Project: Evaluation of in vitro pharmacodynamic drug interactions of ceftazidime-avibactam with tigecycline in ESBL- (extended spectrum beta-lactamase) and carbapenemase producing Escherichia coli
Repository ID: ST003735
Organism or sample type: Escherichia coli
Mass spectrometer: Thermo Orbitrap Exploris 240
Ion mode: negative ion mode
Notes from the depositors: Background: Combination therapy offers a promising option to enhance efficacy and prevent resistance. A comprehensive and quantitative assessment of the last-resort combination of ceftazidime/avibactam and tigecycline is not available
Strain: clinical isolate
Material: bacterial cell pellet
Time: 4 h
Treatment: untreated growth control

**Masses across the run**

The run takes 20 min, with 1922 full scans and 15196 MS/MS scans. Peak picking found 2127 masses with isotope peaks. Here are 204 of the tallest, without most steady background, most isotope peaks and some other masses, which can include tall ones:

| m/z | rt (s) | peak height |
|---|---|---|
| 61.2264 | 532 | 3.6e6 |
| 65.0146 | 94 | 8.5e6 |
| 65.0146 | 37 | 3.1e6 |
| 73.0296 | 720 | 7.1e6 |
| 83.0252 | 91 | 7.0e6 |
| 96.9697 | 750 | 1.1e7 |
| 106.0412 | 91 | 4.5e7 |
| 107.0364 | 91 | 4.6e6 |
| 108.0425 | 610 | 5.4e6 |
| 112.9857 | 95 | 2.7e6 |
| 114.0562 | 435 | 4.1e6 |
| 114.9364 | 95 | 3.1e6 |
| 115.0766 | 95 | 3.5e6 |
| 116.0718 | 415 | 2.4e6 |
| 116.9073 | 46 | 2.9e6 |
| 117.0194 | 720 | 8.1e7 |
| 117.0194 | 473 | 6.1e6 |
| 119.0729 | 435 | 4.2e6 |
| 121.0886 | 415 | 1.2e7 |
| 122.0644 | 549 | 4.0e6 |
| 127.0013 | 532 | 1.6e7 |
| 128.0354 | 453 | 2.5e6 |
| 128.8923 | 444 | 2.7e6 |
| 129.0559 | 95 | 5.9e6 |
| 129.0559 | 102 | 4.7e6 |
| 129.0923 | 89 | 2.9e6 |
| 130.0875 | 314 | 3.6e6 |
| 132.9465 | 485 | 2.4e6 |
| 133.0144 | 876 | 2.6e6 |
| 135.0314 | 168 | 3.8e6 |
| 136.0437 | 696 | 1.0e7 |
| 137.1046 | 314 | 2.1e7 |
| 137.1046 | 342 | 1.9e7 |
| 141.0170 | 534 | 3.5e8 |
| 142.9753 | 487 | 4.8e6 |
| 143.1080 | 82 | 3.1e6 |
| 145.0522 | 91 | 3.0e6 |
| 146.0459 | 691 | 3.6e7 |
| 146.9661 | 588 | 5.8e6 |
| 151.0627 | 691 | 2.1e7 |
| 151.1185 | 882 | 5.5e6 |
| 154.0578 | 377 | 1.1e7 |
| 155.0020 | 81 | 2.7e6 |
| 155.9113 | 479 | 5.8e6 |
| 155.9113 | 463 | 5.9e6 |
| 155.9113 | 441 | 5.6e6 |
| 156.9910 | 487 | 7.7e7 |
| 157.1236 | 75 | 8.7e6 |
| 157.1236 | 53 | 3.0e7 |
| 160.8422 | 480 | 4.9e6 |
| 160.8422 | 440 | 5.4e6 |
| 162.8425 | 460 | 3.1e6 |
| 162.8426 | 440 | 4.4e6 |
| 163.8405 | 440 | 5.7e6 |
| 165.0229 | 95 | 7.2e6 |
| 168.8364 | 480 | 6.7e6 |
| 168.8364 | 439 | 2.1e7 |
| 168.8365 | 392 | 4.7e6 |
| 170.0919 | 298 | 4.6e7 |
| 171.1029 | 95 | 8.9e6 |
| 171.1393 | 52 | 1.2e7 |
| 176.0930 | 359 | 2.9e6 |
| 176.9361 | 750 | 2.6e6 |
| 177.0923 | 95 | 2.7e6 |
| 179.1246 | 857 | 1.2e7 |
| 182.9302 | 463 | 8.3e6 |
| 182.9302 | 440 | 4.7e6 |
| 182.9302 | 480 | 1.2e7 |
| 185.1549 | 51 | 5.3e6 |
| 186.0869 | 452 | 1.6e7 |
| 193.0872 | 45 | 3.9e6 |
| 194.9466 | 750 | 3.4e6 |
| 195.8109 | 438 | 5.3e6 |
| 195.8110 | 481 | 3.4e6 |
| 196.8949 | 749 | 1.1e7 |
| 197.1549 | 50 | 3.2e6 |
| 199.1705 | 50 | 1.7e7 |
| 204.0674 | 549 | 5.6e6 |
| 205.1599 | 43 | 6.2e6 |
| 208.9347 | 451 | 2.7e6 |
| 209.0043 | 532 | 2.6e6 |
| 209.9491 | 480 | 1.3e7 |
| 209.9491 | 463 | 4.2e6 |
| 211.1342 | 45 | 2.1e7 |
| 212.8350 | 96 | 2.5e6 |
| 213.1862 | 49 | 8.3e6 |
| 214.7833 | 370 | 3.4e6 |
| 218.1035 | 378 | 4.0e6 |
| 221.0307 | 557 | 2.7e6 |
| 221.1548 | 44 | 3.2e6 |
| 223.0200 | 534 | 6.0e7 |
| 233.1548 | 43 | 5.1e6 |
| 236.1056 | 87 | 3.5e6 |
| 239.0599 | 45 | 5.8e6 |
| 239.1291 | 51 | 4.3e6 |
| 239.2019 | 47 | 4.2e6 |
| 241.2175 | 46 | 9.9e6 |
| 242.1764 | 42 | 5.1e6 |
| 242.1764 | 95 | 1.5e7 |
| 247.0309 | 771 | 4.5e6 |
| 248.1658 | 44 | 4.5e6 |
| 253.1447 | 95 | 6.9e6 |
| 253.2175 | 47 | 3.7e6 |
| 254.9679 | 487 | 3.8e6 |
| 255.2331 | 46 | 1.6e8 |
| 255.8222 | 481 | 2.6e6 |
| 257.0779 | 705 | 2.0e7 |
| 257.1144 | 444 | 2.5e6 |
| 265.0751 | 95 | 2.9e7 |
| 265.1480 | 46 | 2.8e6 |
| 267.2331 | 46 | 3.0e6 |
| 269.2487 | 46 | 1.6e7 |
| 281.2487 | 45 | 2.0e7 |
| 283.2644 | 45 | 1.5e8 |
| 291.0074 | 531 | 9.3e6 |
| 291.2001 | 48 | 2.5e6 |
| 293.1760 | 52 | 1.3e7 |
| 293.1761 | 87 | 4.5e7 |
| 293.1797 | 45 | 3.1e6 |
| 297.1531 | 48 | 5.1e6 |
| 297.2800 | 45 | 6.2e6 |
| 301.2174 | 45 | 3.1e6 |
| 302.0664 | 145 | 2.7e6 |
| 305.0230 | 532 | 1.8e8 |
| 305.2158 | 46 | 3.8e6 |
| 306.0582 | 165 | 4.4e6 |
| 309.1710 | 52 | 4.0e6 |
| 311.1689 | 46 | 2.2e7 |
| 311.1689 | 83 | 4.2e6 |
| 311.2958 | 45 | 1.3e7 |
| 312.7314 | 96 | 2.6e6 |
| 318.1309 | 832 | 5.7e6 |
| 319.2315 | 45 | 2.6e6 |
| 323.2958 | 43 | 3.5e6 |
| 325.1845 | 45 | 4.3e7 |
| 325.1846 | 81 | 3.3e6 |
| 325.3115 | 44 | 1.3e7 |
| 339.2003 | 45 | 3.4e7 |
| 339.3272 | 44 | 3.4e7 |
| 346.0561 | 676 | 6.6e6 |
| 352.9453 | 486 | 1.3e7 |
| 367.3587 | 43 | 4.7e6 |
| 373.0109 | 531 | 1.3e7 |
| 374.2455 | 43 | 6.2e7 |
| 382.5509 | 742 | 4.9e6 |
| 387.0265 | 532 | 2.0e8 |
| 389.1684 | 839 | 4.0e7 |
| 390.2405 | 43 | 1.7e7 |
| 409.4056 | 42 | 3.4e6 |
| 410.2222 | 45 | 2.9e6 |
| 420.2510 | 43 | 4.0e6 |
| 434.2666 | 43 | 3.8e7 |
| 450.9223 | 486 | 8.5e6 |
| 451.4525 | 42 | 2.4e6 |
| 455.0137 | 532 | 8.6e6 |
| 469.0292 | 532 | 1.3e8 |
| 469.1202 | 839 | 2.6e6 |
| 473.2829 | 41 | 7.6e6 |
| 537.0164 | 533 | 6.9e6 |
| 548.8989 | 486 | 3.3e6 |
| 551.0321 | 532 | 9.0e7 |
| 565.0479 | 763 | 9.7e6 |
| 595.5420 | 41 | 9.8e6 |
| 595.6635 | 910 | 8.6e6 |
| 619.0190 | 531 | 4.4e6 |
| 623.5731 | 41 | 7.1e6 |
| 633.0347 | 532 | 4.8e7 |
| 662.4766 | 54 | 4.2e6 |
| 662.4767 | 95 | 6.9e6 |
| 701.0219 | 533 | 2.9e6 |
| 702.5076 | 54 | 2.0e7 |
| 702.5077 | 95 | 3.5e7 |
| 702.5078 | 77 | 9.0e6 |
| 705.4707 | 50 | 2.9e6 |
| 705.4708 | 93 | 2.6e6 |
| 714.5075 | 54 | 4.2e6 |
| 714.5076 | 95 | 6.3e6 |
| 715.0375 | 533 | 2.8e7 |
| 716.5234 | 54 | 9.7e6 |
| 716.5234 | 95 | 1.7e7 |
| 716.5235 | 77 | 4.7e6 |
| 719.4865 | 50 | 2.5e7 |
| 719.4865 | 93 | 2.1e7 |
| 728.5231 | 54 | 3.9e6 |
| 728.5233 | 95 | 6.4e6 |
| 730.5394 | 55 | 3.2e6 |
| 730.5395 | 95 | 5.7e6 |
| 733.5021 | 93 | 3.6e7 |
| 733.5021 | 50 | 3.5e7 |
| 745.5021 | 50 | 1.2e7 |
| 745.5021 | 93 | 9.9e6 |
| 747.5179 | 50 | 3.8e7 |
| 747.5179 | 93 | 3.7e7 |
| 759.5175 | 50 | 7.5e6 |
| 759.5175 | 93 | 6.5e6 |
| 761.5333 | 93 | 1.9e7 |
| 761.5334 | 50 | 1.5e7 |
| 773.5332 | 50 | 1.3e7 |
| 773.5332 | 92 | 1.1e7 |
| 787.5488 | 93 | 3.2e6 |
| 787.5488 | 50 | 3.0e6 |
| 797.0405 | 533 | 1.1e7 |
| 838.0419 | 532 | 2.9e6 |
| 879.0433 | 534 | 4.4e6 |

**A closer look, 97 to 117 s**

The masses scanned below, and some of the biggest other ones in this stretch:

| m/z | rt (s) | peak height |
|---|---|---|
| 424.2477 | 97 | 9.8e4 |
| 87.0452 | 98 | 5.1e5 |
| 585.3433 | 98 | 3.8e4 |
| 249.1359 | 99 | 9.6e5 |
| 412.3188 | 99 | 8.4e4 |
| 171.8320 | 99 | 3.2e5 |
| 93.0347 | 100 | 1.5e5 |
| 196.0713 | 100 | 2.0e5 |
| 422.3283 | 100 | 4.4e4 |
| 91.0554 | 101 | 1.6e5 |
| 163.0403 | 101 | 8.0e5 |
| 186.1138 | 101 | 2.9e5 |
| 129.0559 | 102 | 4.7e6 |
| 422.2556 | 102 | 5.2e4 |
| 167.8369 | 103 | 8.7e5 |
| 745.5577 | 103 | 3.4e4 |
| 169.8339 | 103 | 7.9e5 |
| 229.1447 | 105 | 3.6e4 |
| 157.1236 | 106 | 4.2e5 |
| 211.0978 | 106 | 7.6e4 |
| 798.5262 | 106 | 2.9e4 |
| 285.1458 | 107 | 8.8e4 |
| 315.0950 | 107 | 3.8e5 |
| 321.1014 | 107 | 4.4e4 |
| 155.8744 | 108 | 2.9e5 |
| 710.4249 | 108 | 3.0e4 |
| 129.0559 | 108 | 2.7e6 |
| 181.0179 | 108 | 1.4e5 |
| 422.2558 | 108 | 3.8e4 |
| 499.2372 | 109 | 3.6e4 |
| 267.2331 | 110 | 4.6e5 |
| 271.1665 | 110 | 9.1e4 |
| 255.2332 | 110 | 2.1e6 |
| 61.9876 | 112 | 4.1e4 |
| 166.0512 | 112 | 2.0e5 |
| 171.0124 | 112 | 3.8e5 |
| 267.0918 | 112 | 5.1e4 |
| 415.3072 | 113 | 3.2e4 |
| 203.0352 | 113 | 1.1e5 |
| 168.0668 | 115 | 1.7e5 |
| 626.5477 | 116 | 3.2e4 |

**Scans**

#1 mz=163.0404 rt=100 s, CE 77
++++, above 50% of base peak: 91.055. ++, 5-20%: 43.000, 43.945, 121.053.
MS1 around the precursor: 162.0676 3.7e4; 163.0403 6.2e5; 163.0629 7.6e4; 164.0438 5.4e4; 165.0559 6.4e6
C9H7O3-; most likely C9H8O3 as [M-H]-. No structure assigned. (p = 0.99). Likely class: Benzene and substituted derivatives.
Possible structures for C9H8O3 [M-H]- (probability):
Phenylpyruvic acid, O=C(O)C(=O)Cc1ccccc1, p=36%
other, p=64%

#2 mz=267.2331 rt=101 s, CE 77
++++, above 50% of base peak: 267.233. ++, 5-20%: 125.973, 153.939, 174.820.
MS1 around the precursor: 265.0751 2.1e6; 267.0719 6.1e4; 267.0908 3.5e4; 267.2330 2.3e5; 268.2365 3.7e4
Ion formula probably C17H31O2-. May be an in-source fragment.

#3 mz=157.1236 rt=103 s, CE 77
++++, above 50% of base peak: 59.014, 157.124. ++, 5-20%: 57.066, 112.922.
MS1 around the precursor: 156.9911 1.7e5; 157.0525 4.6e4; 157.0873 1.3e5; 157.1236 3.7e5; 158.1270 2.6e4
C9H17O2-; most likely C9H18O2 as [M-H]-. No structure assigned. (p = 0.82).
Possible structures for C9H18O2 [M-H]- (probability):
Heptyl acetate, CCCCCCCOC(C)=O, p=28%
other, p=72%

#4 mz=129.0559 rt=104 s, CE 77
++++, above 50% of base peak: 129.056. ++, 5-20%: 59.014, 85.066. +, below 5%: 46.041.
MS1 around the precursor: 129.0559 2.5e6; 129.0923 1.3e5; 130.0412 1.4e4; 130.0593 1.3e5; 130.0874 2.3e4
C6H9O3-; most likely C6H10O3 as [M-H]-. No structure assigned. (p = 0.85).
Possible structures for C6H10O3 [M-H]- (probability):
3-hydroxyhex-2-enoic acid, CCCC(O)=CC(=O)O, p=28%
hex-5-eneperoxoic acid, C=CCCCC(=O)OO, p=10%
3,4-dihydroxy-2,2-dimethylcyclobutan-1-one, CC1(C)C(=O)C(O)C1O, p=10%
3-Methyl-4-oxopentanoic acid, CC(=O)C(C)CC(=O)O, p=4%
other, p=48%

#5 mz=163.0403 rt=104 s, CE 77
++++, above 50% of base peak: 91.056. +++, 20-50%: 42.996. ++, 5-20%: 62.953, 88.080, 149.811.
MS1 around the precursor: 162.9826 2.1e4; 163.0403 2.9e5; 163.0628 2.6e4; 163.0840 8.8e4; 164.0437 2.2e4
C9H7O3-; most likely C9H8O3 as [M-H]-. No structure assigned. (p = 0.83).
Possible structures for C9H8O3 [M-H]- (probability):
Phenylpyruvic acid, O=C(O)C(=O)Cc1ccccc1, p=16%
4-oxatricyclo[5.2.1.02,6]dec-1-ene-3,5-dione, O=C1OC(=O)C2C1=C1CCC2C1, p=7%
other, p=77%

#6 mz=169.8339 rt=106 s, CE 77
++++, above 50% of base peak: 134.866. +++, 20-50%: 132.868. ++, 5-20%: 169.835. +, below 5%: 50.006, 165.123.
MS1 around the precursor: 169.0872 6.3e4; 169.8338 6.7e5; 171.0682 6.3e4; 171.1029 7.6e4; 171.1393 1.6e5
Likely inorganic or metal-containing ion. (p = 0.65)

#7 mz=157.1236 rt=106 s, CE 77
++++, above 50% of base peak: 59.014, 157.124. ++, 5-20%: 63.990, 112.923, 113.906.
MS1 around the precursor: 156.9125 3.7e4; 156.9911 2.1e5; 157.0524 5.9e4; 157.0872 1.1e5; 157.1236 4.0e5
C9H17O2-; most likely C9H18O2 as [M-H]-. No structure assigned. (p = 0.78) The spectrum may be mixed.
Possible structures for C9H18O2 [M-H]- (probability):
Heptyl acetate, CCCCCCCOC(C)=O, p=28%
other, p=72%

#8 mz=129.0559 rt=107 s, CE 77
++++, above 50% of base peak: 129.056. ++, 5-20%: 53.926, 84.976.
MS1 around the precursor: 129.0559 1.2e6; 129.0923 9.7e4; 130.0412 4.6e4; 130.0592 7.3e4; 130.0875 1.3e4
Ion formula C6H9O3-; adduct and structure open. This scan alone may not settle the call.

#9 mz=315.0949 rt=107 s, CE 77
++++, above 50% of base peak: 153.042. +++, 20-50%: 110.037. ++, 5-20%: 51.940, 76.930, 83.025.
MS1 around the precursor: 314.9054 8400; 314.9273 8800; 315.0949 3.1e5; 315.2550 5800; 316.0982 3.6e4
Ion formula C11H15N4O7-; adduct and structure open. (p = 0.99)

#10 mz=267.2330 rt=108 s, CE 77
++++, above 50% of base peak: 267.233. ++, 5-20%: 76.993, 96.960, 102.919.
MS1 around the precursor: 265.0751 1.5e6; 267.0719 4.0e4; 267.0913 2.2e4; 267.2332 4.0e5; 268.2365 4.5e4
Ion formula probably C17H31O2-. May be an in-source fragment.

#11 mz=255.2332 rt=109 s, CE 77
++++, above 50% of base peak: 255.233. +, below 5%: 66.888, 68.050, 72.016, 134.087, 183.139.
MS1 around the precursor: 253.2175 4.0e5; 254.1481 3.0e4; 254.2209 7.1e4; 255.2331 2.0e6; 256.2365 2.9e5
Ion formula C16H31O2-; adduct and structure open. May be an in-source fragment.

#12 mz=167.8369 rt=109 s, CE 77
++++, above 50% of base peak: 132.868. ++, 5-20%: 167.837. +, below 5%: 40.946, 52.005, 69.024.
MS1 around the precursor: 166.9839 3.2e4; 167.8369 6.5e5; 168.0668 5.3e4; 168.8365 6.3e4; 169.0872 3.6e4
Likely inorganic or metal-containing ion. (p = 0.65)

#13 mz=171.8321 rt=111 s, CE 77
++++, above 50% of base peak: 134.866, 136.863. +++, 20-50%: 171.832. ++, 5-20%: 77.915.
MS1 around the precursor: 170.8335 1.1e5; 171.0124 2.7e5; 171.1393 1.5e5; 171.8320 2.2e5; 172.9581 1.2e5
Likely inorganic or metal-containing ion. This scan alone may not settle the call. (p = 0.78)

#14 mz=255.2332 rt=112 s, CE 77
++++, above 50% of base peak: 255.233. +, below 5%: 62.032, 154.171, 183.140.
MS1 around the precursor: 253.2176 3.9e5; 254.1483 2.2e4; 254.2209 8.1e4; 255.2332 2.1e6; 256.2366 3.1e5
Ion formula C16H31O2-; adduct and structure open. May be an in-source fragment.

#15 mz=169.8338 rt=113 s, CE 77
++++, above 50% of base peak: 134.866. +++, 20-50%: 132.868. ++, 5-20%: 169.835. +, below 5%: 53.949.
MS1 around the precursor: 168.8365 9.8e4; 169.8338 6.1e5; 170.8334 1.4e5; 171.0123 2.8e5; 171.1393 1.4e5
Likely inorganic or metal-containing ion. This scan alone may not settle the call. (p = 0.78)

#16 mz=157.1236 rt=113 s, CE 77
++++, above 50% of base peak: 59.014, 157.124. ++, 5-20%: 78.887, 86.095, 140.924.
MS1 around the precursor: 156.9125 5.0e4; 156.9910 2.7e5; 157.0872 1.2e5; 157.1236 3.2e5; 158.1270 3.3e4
C9H17O2-; most likely C9H18O2 as [M-H]-. No structure assigned. (p = 0.85) The spectrum may be mixed.
Possible structures for C9H18O2 [M-H]- (probability):
Heptyl acetate, CCCCCCCOC(C)=O, p=30%
other, p=70%

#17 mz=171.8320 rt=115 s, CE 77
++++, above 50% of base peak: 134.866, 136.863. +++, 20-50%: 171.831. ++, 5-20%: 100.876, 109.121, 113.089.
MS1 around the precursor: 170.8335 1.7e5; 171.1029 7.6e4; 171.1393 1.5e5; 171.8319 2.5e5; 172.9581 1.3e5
Likely inorganic or metal-containing ion. This scan alone may not settle the call. (p = 0.78)

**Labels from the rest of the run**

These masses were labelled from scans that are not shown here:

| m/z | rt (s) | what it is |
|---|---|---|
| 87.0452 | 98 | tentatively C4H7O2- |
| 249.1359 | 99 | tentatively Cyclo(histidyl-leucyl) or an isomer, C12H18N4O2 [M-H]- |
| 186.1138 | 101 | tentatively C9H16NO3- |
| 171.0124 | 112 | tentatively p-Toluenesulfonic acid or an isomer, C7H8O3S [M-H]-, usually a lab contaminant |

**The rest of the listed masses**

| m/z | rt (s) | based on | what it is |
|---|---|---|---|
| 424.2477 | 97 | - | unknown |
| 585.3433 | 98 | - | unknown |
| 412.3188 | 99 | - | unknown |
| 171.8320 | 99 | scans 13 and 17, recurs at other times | probably an inorganic or metal-containing ion (perhaps background, or a peak's tail) |
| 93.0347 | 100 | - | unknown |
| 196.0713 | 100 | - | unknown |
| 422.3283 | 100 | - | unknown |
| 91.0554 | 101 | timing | probably an in-source fragment of the molecule that gives 163.0403 (C9H8O3) |
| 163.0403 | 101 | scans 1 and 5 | probably C9H8O3 [M-H]- |
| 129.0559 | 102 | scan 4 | probably C6H10O3 [M-H]- |
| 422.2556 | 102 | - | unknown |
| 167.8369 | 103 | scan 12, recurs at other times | probably an inorganic or metal-containing ion (perhaps background, or a peak's tail) |
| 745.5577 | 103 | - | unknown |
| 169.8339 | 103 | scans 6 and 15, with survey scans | probably an isotope peak of 167.8369 |
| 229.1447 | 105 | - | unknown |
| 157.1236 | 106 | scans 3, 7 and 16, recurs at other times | probably C9H18O2 [M-H]- (perhaps background, or a peak's tail) |
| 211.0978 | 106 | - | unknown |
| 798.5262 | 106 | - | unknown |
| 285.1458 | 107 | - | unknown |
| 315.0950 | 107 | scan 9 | C11H15N4O7- |
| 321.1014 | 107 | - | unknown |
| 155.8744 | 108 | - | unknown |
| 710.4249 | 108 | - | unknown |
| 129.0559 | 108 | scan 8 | probably C6H9O3- |
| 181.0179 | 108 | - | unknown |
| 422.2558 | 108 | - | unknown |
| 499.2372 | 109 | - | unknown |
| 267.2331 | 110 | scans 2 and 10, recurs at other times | tentatively C17H31O2- (perhaps background, or a peak's tail) |
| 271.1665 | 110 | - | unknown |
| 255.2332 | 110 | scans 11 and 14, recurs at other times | probably C16H31O2- (perhaps background, or a peak's tail) |
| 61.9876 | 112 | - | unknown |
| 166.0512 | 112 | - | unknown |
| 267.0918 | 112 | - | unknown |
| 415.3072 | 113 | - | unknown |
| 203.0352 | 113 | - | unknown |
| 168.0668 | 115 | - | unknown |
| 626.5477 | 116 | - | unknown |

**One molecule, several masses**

- At 101 s, 2 masses probably come from one molecule, C9H8O3: 163.0403 [M-H]- and 91.0554 fragment.